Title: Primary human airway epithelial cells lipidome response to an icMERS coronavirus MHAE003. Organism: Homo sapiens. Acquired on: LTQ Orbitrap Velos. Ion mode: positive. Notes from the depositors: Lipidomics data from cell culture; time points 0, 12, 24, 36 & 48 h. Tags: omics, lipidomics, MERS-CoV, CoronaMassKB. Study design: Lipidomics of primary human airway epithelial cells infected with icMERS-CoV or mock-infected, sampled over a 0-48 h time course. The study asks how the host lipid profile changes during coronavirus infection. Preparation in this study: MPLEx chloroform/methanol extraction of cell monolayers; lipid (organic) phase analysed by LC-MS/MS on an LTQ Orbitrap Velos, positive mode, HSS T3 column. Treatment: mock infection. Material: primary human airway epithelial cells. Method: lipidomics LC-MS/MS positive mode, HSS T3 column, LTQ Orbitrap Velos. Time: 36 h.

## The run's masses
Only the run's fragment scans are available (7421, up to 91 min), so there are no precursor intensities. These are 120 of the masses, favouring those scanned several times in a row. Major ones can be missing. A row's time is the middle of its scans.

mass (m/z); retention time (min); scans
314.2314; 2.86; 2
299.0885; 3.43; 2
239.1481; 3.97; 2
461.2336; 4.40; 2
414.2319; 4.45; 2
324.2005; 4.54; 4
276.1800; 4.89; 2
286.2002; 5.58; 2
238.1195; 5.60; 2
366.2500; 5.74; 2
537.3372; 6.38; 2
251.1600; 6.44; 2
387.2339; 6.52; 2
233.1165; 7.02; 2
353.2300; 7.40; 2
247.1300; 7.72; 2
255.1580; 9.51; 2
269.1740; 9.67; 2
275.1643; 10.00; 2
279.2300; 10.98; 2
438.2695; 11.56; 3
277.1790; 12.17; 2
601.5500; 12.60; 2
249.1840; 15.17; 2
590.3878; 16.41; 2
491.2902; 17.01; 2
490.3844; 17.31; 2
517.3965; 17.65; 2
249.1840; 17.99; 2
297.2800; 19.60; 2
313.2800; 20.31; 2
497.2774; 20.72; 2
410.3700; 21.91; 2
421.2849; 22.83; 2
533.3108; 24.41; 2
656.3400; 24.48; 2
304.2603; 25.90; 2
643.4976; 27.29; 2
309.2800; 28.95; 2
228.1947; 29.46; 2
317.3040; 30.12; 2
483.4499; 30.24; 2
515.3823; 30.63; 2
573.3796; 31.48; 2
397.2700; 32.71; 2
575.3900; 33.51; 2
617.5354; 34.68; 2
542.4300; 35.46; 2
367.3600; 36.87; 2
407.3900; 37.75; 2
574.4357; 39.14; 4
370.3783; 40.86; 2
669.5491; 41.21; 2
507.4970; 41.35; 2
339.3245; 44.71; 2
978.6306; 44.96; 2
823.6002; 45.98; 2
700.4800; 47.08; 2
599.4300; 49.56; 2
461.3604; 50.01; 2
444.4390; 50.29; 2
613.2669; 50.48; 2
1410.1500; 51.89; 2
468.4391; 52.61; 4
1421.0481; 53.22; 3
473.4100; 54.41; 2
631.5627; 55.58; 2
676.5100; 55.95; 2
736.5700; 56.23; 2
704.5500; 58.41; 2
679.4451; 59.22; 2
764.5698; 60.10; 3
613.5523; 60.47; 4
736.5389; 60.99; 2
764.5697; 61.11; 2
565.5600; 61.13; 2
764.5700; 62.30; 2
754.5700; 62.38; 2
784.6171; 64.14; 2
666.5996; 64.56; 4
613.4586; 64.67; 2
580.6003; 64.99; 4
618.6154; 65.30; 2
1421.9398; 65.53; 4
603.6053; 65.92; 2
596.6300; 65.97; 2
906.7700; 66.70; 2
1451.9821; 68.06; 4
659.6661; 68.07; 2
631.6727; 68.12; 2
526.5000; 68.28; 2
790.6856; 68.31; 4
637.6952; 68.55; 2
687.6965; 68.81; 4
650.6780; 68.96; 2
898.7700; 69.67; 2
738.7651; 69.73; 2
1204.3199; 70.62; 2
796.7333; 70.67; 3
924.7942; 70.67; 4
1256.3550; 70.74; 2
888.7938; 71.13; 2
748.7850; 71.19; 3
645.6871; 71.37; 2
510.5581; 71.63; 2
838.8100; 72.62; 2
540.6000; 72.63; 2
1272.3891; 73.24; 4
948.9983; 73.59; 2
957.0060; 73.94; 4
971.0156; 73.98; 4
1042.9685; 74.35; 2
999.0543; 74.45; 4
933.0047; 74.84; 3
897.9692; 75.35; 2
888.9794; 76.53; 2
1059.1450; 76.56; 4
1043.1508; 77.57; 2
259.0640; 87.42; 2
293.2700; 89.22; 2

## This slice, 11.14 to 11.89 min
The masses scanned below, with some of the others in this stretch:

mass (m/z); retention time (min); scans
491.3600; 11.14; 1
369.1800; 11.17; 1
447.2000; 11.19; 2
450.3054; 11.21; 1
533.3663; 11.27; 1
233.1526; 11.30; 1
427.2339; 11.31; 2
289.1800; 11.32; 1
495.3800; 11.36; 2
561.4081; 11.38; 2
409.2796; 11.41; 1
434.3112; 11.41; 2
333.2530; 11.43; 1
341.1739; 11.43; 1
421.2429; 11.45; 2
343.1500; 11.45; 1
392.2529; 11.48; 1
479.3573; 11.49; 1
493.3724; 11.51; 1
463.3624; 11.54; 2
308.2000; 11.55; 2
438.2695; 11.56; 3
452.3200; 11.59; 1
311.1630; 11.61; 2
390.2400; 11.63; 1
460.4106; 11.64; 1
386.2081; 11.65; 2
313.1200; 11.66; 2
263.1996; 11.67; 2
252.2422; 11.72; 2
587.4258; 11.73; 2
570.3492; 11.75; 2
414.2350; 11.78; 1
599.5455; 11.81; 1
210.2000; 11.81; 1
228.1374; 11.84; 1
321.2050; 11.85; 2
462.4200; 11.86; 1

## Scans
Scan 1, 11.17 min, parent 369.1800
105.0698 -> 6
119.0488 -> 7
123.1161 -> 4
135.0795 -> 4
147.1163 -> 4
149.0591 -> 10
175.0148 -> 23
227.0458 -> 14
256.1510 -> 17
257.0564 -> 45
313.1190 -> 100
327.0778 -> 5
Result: Tentative composition C21H25N2O4+. This scan alone may not settle the call. Confidence 0.69.
Peak formulas, by exact mass:
105.0698 C8H9+
119.0488 C8H7O+
135.0795 C9H11O+
149.0591 C9H9O2+
227.0458 C12H7N2O3+ (C9H18O lost)
257.0564 C13H9N2O4+ (C8H16 lost)
313.1190 C17H17N2O4+ (C4H8 lost)

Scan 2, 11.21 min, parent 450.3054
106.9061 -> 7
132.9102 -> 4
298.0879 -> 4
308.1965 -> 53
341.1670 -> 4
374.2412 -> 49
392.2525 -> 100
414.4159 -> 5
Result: Formula: undetermined. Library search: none.

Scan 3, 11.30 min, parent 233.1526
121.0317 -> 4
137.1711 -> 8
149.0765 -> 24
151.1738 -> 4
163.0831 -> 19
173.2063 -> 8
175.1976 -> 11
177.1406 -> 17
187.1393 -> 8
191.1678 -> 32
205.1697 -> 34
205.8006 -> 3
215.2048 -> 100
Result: Tentative composition C15H21O2+. This scan alone may not settle the call. Much of the strong signal is not assigned to this ion.

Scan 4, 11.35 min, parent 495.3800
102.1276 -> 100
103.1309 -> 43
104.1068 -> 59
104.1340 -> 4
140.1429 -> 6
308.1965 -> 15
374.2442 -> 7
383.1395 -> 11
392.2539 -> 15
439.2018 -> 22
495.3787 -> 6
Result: Small ions: 140.1429 C9H18N+, 104.1068 C5H14NO+, 102.1276 C6H16N+. Formula: undetermined. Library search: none.

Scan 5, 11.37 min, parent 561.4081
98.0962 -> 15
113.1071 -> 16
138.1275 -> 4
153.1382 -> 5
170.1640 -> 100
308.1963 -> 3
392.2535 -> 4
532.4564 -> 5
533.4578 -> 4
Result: Small ions: 170.1640 C9H20N3+, 113.1071 C6H13N2+, 98.0962 C6H12N+. Formula: undetermined. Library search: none.

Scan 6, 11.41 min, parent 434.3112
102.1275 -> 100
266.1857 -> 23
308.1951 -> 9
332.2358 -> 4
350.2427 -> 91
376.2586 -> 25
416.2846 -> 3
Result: Small ions: 102.1275 C6H16N+. Formula: undetermined. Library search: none.

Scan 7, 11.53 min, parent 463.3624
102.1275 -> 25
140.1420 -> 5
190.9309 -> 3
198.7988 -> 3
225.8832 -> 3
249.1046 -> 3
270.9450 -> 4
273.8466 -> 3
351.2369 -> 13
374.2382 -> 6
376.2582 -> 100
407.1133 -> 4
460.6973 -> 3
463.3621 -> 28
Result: Small ions: 102.1275 C6H16N+. Formula candidates: C26H47N4O3+, score 0.17. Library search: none.

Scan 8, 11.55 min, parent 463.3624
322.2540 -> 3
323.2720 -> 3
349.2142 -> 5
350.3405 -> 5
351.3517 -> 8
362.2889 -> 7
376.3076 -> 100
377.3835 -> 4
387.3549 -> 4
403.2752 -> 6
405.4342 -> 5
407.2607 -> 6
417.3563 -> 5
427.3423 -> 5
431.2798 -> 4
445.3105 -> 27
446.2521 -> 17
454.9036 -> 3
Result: Formula candidates: C26H47N4O3+, score 0.11. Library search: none.

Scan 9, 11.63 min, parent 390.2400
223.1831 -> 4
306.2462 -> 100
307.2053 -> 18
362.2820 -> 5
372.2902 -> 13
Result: Formula candidates: C18H36N3O4S+, score 0.11. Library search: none.

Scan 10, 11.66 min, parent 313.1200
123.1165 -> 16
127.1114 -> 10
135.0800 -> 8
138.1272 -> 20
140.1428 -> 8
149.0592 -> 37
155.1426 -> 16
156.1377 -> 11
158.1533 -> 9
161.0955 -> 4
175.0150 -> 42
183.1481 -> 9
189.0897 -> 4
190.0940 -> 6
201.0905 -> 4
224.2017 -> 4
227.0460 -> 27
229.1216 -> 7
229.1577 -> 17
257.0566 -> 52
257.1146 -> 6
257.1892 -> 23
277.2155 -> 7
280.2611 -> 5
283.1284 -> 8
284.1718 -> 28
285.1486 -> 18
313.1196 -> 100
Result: Mass differences fit C4H8 to 257.0566. Small ions: 140.1428 C9H18N+, 138.1272 C9H16N+, 123.1165 C9H15+. Formula: undetermined. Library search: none.

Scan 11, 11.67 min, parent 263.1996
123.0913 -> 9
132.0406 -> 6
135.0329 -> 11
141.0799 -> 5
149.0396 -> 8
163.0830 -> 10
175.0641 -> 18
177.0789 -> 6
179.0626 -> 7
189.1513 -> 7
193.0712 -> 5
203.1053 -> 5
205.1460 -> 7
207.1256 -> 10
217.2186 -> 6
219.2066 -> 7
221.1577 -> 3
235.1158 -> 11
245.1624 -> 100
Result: Tentative composition C17H27O2+. This scan alone may not settle the call. Much of the strong signal is not assigned to this ion.

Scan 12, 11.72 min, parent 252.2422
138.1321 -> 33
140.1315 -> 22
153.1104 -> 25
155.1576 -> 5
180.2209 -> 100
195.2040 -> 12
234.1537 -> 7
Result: The ion is C15H30N3+. This scan alone may not settle the call. Much of the strong signal is not assigned to this ion.

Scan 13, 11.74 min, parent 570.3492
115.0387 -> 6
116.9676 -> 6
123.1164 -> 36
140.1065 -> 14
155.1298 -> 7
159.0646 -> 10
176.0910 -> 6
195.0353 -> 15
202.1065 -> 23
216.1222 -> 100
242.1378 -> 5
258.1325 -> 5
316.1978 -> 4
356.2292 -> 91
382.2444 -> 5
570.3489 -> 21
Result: Small ions: 123.1164 C9H15+, 115.0387 C5H7O3+. Formula: undetermined. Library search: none.

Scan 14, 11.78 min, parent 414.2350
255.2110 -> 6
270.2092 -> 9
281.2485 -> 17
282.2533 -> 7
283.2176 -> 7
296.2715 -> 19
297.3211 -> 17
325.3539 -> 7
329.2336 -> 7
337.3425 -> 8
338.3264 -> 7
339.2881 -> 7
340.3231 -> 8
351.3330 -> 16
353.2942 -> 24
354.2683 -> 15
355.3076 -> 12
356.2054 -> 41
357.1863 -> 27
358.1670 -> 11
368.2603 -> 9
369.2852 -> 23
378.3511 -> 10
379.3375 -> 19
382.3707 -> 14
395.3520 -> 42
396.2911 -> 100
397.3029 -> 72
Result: Tentative composition C21H33N3NaO4+. This ion alone may not settle the call. Much of the strong signal is not assigned to this ion.

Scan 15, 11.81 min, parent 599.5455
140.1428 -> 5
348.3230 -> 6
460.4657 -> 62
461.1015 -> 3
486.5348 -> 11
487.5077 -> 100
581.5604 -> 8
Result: C35H67N8+; most likely C35H66N8 as [M+H]+. No structure assigned. This scan alone may not settle the call. Confidence 0.78.
Ranked candidates for C35H66N8 [M+H]+:
0.20 CC(C)(C)CC(C)(C)Nc1nc2nc(n1)N(C1CC(C)(C)NC(C)(C)C1)CCCCCCN2C1CC(C)(C)NC(C)(C)C1
0.05 Cc1nc(NC2CCCCC2)nc(N(CCCCCCN(C)C2CC(C)(C)NC(C)(C)C2)C2CC(C)(C)NC(C)(C)C2)n1
0.75 something else
Peak formulas, by exact mass:
140.1428 C9H18N+

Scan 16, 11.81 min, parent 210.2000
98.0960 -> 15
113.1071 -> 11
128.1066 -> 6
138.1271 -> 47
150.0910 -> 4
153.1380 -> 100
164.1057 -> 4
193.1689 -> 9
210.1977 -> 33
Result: Formula: undetermined. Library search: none.

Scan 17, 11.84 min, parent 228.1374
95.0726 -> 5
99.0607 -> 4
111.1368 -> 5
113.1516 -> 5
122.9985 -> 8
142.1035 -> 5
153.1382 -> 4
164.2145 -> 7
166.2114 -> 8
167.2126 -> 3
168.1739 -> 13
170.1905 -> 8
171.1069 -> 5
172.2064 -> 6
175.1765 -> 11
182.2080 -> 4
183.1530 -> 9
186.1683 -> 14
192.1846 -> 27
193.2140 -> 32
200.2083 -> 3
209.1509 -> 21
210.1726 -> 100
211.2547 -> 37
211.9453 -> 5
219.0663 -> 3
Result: Formula: undetermined. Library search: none.

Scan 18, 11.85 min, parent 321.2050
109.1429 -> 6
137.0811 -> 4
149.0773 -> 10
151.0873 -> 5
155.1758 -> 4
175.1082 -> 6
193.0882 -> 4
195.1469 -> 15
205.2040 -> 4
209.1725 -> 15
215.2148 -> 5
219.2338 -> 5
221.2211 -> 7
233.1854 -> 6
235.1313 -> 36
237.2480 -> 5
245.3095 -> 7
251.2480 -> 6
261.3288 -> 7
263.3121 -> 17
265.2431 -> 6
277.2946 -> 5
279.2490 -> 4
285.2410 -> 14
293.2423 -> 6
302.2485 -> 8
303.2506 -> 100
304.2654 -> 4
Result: Tentative composition C19H29O4+. This scan alone may not settle the call. Much of the strong signal is not assigned to this ion.

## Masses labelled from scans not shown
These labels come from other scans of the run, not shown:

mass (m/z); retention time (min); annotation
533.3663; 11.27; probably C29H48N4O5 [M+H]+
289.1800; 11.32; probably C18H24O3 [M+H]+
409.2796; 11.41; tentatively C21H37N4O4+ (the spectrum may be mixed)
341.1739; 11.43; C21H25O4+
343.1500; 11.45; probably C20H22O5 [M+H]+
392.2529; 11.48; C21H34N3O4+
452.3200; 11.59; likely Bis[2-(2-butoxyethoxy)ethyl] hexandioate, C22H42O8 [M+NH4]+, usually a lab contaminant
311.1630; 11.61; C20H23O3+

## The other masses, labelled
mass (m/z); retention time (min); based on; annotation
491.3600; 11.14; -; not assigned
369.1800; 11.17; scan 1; tentatively C21H25N2O4+
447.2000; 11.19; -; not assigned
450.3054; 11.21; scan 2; not assigned
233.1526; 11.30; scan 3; tentatively C15H21O2+ (the spectrum may be mixed)
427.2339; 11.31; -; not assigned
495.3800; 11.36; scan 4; not assigned
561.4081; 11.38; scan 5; not assigned
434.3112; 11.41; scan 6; not assigned
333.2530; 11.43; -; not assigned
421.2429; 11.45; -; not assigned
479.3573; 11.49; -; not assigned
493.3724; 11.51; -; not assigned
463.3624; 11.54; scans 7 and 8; not assigned
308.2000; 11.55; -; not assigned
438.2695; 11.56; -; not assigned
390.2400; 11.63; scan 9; not assigned
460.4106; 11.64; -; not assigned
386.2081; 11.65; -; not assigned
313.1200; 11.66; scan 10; not assigned
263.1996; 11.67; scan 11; tentatively C17H27O2+ (the spectrum may be mixed)
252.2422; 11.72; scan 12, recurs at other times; probably C15H30N3+ (the spectrum may be mixed) (perhaps background, or a peak's tail)
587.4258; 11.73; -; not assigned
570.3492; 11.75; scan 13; not assigned
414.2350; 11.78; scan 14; tentatively C21H33N3NaO4+ (the spectrum may be mixed)
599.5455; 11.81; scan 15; probably C35H66N8 [M+H]+
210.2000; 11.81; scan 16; not assigned
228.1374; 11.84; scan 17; not assigned
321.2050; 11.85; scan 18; tentatively C19H29O4+ (the spectrum may be mixed)
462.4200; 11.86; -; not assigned